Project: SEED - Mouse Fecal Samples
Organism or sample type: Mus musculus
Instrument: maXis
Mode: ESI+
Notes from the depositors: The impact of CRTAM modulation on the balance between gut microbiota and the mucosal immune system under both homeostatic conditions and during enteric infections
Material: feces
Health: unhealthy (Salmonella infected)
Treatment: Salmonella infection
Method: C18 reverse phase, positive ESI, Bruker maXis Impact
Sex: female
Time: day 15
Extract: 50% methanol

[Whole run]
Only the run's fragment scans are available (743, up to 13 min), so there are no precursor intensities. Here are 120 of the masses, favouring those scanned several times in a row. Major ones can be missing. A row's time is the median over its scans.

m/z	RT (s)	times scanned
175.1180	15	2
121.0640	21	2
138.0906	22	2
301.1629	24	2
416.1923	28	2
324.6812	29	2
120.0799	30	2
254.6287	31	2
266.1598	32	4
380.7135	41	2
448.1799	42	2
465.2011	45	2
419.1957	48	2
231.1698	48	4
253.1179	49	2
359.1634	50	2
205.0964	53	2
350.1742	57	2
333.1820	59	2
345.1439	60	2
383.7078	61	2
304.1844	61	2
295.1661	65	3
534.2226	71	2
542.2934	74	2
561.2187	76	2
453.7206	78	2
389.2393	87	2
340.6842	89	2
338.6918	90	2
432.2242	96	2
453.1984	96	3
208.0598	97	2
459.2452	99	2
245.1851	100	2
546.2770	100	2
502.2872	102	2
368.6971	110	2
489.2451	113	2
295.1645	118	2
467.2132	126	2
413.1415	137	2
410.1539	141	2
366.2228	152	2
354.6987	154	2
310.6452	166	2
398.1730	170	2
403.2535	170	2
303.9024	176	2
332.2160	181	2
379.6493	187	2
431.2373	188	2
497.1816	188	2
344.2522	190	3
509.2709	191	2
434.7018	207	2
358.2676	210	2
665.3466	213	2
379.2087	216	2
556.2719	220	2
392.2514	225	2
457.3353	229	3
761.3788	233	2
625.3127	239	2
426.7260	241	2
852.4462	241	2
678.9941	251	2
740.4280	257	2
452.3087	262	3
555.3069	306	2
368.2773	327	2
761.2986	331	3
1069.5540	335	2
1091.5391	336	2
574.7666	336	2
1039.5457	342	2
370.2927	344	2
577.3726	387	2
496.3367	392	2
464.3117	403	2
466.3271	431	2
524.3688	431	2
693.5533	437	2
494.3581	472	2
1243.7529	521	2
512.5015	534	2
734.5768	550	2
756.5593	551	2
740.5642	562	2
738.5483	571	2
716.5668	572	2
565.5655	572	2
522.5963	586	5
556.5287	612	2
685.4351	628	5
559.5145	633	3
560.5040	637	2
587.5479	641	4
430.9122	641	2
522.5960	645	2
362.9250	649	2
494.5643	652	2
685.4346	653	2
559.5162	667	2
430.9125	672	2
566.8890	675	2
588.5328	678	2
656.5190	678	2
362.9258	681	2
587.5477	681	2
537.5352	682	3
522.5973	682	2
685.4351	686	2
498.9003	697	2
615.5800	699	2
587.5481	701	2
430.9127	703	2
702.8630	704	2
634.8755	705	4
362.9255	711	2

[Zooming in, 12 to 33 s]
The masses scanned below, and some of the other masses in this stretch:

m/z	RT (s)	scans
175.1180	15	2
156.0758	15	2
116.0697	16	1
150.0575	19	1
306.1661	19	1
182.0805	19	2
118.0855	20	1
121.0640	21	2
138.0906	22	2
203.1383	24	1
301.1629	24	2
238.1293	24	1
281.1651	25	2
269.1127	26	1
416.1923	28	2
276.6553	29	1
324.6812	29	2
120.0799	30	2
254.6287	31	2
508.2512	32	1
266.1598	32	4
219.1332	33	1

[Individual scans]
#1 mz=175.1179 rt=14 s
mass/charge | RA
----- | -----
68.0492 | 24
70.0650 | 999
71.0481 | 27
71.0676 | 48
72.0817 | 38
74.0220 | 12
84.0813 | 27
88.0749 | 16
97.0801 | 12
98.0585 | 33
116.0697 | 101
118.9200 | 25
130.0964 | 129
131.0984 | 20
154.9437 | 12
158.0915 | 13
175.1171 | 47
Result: [M+H]+ of C6H14N4O2, probably Arginine, NC(N)=NCCCC(N)C(=O)O.
Annotated peaks:
70.0650 C4H8N+
116.0697 C5H10NO2+ loss of CH5N3
130.0964 C5H12N3O+ loss of CH3NO
175.1171 precursor
Possible structures for C6H14N4O2 [M+H]+ (probability):
Arginine, NC(N)=NCCCC(N)C(=O)O 0.84
none of these 0.16

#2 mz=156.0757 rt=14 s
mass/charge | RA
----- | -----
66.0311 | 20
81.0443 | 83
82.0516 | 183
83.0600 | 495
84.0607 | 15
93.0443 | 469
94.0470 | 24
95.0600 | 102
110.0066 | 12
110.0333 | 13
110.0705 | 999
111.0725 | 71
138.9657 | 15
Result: [M+H]+, C6H9N3O2, NC(Cc1cnc[nH]1)C(=O)O, histidine [level 2].
Annotated peaks:
81.0443 C4H5N2+ loss of C2H5NO2
83.0600 C4H7N2+ loss of C2H3NO2
93.0443 C5H5N2+ loss of CH5NO2
95.0600 C5H7N2+ loss of CH3NO2
110.0705 C5H8N3+ histidine immonium

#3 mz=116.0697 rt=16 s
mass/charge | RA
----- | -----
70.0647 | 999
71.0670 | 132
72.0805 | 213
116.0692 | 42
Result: Composition C5H10NO2+; not identified further. May be an in-source fragment.
Annotated peaks:
70.0647 C4H8N+ loss of CH2O2
72.0805 C4H10N+ loss of CO2
116.0692 precursor

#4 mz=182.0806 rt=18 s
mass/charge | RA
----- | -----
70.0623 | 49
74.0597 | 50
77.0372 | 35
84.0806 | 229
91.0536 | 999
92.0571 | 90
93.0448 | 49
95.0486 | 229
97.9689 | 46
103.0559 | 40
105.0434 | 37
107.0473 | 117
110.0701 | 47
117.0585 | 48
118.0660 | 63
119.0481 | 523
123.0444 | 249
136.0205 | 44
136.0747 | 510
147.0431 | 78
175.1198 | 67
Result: Level 3: C9H11NO3 | [M+H]+ | Tyrosine or isomer | NC(Cc1ccc(O)cc1)C(=O)O Ambiguous: 3-Hydroxyphenylalanine (NC(Cc1cccc(O)c1)C(=O)O) fits too.
Annotated peaks:
77.0372 C6H5+
91.0536 C7H7+ loss of C2H5NO3
95.0486 C6H7O+ loss of C3H5NO2
107.0473 C7H7O+ loss of C2H5NO2
119.0481 C8H7O+ loss of CH5NO2
136.0747 C8H10NO+ loss of CH2O2

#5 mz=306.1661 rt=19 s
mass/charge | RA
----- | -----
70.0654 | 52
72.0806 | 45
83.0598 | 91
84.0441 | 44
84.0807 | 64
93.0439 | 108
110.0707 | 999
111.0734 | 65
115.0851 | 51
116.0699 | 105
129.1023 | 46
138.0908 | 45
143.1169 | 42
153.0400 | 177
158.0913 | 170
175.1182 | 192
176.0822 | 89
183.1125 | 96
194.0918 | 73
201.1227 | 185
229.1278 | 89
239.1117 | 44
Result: Low-mass fragments fit 116.0699 C5H10NO2+, 115.0851 C5H11N2O+, 93.0439 C5H5N2+, 84.0807 C5H10N+, 83.0598 C4H7N2+, 70.0654 C4H8N+. No confident formula. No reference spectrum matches.

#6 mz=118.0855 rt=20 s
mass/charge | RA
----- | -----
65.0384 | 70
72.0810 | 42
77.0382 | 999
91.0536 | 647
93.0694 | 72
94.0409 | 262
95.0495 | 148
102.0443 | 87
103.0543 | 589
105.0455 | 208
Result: Composition C5H12NO2+; not identified further. Much of the strong signal is not assigned to this ion.

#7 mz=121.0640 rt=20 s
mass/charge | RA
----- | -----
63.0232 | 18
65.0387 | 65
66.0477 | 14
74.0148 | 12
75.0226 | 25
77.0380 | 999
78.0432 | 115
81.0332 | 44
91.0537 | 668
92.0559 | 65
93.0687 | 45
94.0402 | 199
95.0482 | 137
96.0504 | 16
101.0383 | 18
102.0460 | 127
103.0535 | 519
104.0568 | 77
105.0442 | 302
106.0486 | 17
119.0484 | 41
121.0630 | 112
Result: Composition C8H9O+; not identified further.
Annotated peaks:
65.0387 C5H5+ loss of C3H4O
77.0380 C6H5+ loss of C2H4O
81.0332 C5H5O+ loss of C3H4
91.0537 C7H7+ loss of CH2O
93.0687 C7H9+ loss of CO
94.0402 C6H6O+•
95.0482 C6H7O+ loss of C2H2
102.0460 C8H6+•
103.0535 C8H7+ loss of H2O
121.0630 precursor

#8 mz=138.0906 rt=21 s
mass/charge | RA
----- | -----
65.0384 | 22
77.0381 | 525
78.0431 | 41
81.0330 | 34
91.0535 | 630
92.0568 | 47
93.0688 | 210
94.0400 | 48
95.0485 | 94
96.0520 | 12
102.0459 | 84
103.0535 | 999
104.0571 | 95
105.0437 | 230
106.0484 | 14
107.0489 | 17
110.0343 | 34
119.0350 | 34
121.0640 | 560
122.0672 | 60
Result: C8H11NO, seen as [M+H]+. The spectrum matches Tyramine, c1cc(O)ccc1CCN (MSI level 2).
Annotated peaks:
77.0381 C6H5+ phenyl
91.0535 C7H7+ benzyl/tropylium
93.0688 C7H9+ loss of CH3NO
95.0485 C6H7O+ loss of C2H5N
103.0535 C8H7+ loss of H2O + NH3
121.0640 C8H9O+ loss of NH3

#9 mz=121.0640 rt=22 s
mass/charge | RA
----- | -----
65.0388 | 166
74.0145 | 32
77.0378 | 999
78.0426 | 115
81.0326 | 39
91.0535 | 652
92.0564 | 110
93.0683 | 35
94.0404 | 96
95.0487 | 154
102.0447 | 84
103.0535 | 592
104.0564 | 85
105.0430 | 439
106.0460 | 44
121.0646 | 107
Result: Elutes with scan 8, and the two masses fit one molecule, C8H11NO, as [M+H]+ there and [M+H-NH3]+ here. The ion is then C8H9O+.
Annotated peaks:
65.0388 C5H5+ loss of C3H4O
77.0378 C6H5+ loss of C2H4O
91.0535 C7H7+ loss of CH2O
95.0487 C6H7O+ loss of C2H2
103.0535 C8H7+ loss of H2O
121.0646 precursor

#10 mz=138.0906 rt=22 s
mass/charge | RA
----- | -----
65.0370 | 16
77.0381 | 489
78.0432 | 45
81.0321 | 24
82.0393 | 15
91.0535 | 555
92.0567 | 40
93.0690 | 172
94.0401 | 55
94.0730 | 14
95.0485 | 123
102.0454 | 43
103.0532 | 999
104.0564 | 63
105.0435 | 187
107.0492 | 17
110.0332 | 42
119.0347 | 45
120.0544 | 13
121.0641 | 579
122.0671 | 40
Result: Putatively Tyramine (C8H11NO, [M+H]+): NCCc1ccc(O)cc1.
Annotated peaks:
77.0381 C6H5+ phenyl
91.0535 C7H7+ benzyl/tropylium
93.0690 C7H9+ loss of CH3NO
95.0485 C6H7O+ loss of C2H5N
103.0532 C8H7+ loss of H2O + NH3
121.0641 C8H9O+ loss of NH3

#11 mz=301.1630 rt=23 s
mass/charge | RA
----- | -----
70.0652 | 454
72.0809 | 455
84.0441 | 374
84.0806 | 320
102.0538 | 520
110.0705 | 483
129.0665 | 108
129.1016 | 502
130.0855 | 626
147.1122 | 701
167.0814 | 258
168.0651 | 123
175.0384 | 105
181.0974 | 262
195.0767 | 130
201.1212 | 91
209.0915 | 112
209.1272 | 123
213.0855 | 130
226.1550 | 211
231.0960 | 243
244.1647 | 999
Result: Low-mass fragments fit 102.0538 C4H8NO2+, 84.0806 C5H10N+, 84.0441 C4H6NO+, 72.0809 C4H10N+, 70.0652 C4H8N+. Possible markers: 84.0806 (lysine or pipecolate immonium), 84.0441 (glutamate or glutamine fragment), 70.0652 (proline immonium). No confident formula. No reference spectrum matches.

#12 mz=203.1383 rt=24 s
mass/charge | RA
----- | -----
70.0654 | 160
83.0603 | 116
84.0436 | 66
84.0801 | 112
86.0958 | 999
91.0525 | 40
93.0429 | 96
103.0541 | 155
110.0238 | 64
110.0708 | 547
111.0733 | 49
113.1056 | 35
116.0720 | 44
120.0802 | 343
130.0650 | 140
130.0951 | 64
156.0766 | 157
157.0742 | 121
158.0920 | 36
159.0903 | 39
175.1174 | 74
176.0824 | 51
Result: C9H19N2O3+; most likely C9H18N2O3 as [M+H]+. No structure assigned. Likely class: Carboxylic acids and derivatives.
Annotated peaks:
70.0654 C4H8N+
83.0603 C4H7N2+
84.0436 C4H6NO+
84.0801 C5H10N+
86.0958 C5H12N+
93.0429 C5H5N2+
103.0541 C8H7+
110.0238 C5H4NO2+

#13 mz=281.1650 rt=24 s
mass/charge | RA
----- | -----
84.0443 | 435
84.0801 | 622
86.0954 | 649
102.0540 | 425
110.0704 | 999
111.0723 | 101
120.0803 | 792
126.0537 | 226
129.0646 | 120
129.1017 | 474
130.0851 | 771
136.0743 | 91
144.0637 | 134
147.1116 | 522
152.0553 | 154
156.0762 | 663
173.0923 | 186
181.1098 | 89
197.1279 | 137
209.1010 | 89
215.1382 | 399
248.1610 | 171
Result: Low-mass fragments fit 129.1017 C6H13N2O+, 102.0540 C4H8NO2+, 86.0954 C5H12N+, 84.0801 C5H10N+, 84.0443 C4H6NO+. Possible markers: 86.0954 (leucine or isoleucine immonium), 84.0801 (lysine or pipecolate immonium), 84.0443 (glutamate or glutamine fragment). No confident formula. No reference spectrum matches.

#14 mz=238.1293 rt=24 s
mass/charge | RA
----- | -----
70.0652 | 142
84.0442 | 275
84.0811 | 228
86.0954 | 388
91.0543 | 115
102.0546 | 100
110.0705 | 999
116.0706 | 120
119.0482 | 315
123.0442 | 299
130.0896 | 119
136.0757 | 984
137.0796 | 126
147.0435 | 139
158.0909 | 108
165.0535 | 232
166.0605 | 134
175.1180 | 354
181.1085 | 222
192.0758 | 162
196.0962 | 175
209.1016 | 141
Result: Low-mass fragments fit 116.0706 C5H10NO2+, 102.0546 C4H8NO2+, 86.0954 C5H12N+, 84.0811 C5H10N+, 70.0652 C4H8N+. Possible markers: 86.0954 (leucine or isoleucine immonium), 84.0811 (lysine or pipecolate immonium). No confident formula. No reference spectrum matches.

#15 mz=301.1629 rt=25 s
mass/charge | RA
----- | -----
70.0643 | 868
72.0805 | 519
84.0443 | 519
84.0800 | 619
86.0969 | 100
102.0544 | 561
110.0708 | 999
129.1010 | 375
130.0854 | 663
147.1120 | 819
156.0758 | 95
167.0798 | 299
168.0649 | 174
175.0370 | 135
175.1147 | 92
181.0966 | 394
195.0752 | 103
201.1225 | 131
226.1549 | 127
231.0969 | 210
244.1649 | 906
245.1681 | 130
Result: Low-mass fragments fit 102.0544 C4H8NO2+, 86.0969 C5H12N+, 84.0800 C5H10N+, 84.0443 C4H6NO+, 72.0805 C4H10N+, 70.0643 C4H8N+. Possible markers: 84.0800 (lysine or pipecolate immonium), 84.0443 (glutamate or glutamine fragment), 70.0643 (proline immonium). No confident formula. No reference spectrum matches.

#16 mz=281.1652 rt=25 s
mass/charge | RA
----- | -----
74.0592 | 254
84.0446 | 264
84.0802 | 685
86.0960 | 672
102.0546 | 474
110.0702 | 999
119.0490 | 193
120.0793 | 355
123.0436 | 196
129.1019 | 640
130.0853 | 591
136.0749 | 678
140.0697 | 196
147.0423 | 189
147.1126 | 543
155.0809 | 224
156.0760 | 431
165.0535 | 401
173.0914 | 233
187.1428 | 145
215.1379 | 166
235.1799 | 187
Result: Low-mass fragments fit 129.1019 C6H13N2O+, 102.0546 C4H8NO2+, 86.0960 C5H12N+, 84.0802 C5H10N+, 84.0446 C4H6NO+, 74.0592 C3H8NO+. Possible markers: 86.0960 (leucine or isoleucine immonium), 84.0802 (lysine or pipecolate immonium), 84.0446 (glutamate or glutamine fragment). No confident formula. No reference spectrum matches.

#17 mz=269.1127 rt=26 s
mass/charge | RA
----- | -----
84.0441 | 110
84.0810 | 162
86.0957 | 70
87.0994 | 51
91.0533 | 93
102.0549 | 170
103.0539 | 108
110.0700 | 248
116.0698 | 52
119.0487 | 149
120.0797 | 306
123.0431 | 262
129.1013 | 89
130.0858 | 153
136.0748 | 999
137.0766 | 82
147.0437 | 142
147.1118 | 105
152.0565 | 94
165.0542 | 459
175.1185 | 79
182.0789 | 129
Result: [M+H]+ of C12H16N2O5; a weak lead is Ser-Tyr, NC(CO)C(=O)NC(Cc1ccc(O)cc1)C(=O)O or something close to it.
Annotated peaks:
84.0441 C4H6NO+
84.0810 C5H10N+
86.0957 C5H12N+
91.0533 C7H7+
102.0549 C4H8NO2+
103.0539 C8H7+
116.0698 C5H10NO2+
119.0487 C8H7O+
123.0431 C7H7O2+
129.1013 C6H13N2O+
130.0858 C6H12NO2+
136.0748 C8H10NO+
147.0437 C9H7O2+
165.0542 C9H9O3+
182.0789 C9H12NO3+ loss of C3H5NO2

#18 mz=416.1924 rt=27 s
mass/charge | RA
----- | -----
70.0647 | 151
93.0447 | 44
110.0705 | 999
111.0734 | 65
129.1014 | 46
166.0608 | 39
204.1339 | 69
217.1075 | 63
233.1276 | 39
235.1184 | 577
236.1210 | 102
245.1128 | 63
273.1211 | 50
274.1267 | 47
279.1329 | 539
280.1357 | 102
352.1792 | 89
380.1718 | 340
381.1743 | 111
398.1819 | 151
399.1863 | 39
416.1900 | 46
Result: Likely NC(Cc1cnc[nH]1)C(=O)N1CCCC1C(=O)NC(Cc1ccc(O)cc1)C(=O)O or a close isomer (C20H25N5O5, [M+H]+).
Annotated peaks:
70.0647 C4H8N+
93.0447 C5H5N2+
110.0705 C5H8N3+
129.1014 C6H13N2O+
217.1075 C11H13N4O+
245.1128 C10H17N2O5+
273.1211 C15H17N2O3+
274.1267 C13H16N5O2+
279.1329 C14H19N2O4+
398.1819 C20H24N5O4+ loss of H2O
416.1900 precursor

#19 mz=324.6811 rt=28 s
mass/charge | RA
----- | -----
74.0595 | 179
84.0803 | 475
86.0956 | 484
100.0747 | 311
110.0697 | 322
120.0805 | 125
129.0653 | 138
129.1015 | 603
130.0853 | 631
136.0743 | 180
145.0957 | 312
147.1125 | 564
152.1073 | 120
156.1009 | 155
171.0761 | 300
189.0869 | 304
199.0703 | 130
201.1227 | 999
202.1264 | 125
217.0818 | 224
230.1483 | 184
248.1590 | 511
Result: Low-mass fragments fit 86.0956 C5H12N+, 84.0803 C5H10N+, 74.0595 C3H8NO+. Possible markers: 86.0956 (leucine or isoleucine immonium), 84.0803 (lysine or pipecolate immonium). No confident formula. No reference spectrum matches.

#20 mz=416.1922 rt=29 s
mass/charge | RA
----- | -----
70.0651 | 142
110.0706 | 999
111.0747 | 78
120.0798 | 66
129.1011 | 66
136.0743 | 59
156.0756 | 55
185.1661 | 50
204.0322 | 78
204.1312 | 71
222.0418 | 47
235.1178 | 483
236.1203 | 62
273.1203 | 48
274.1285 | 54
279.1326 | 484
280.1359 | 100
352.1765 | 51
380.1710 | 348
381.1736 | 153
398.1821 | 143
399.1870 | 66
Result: Likely NC(Cc1cnc[nH]1)C(=O)N1CCCC1C(=O)NC(Cc1ccc(O)cc1)C(=O)O or a close isomer (C20H25N5O5, [M+H]+).
Annotated peaks:
70.0651 C4H8N+
110.0706 C5H8N3+
129.1011 C6H13N2O+
136.0743 C8H10NO+
156.0756 C6H10N3O2+
235.1178 C11H15N4O2+
273.1203 C15H17N2O3+
274.1285 C13H16N5O2+
279.1326 C14H19N2O4+
352.1765 C19H22N5O2+ loss of CH2O2 + H2O
380.1710 C20H22N5O3+ loss of 2 H2O
398.1821 C20H24N5O4+ loss of H2O

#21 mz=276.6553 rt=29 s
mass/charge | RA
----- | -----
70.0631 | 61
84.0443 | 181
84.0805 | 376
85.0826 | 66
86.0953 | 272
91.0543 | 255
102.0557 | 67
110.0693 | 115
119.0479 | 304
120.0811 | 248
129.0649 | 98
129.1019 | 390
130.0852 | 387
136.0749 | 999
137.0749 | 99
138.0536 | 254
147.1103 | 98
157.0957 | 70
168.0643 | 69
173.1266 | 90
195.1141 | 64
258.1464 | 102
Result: No confident formula. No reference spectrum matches.

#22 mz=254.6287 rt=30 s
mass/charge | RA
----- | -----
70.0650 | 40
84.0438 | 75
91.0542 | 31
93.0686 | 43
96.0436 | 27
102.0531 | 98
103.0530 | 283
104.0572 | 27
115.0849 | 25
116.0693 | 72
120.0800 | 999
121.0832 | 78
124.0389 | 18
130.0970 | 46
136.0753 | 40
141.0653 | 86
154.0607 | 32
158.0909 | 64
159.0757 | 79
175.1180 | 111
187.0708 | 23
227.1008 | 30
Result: No confident formula. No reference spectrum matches.

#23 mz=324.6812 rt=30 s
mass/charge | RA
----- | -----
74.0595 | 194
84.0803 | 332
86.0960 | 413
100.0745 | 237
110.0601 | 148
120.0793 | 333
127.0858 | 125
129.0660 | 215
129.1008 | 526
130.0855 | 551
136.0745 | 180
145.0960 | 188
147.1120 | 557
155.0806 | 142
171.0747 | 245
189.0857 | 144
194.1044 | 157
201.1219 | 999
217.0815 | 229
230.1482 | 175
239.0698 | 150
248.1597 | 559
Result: Low-mass fragments fit 110.0601 C6H8NO+, 86.0960 C5H12N+, 84.0803 C5H10N+, 74.0595 C3H8NO+. Possible markers: 86.0960 (leucine or isoleucine immonium), 84.0803 (lysine or pipecolate immonium). No confident formula. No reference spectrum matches.

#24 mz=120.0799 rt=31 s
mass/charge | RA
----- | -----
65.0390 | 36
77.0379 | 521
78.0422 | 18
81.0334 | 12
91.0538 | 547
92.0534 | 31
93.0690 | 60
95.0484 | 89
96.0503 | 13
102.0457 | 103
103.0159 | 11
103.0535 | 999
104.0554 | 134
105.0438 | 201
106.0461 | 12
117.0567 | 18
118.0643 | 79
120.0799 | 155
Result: Composition C8H10N+; not identified further.
Annotated peaks:
77.0379 C6H5+ loss of C2H5N
91.0538 C7H7+ loss of CH3N
93.0690 C7H9+ loss of HCN
102.0457 C8H6+•
103.0535 C8H7+ loss of NH3

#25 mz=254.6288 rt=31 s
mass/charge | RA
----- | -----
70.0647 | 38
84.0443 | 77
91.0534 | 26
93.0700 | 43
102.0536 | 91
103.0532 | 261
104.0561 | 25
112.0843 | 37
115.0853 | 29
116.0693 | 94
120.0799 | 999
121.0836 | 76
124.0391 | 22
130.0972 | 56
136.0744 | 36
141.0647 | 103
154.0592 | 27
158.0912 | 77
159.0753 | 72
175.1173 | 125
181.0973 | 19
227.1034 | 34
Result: No confident formula. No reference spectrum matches.

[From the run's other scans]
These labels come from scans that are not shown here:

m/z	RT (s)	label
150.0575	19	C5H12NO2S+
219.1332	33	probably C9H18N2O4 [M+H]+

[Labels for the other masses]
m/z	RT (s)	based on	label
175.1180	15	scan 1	likely Arginine, C6H14N4O2 [M+H]+
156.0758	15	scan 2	putatively histidine, C6H9N3O2 [M+H]+
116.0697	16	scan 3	C5H10NO2+
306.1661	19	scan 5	unlabelled
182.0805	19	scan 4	tentatively Tyrosine or an isomer, C9H11NO3 [M+H]+
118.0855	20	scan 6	probably C5H12NO2+ (the spectrum may be mixed)
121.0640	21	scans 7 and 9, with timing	probably [M+H-NH3]+ of the molecule that gives 138.0906 (putatively Tyramine)
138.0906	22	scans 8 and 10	putatively Tyramine, C8H11NO [M+H]+
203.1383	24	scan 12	probably C9H18N2O3 [M+H]+
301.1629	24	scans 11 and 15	unlabelled
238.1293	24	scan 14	unlabelled
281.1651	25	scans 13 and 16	unlabelled
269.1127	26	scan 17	tentatively Ser-Tyr or an isomer, C12H16N2O5 [M+H]+
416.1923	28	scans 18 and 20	likely NC(Cc1cnc[nH]1)C(=O)N1CCCC1C(=O)NC(Cc1ccc(O)cc1)C(=O)O or an isomer, C20H25N5O5 [M+H]+
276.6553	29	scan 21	unlabelled
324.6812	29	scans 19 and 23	unlabelled
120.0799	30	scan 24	C8H10N+
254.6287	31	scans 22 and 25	unlabelled
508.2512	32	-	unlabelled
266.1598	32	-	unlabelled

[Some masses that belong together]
- At 22 s, 2 masses probably come from one molecule, putatively Tyramine (C8H11NO): 138.0906 [M+H]+ and 121.0640 [M+H-NH3]+.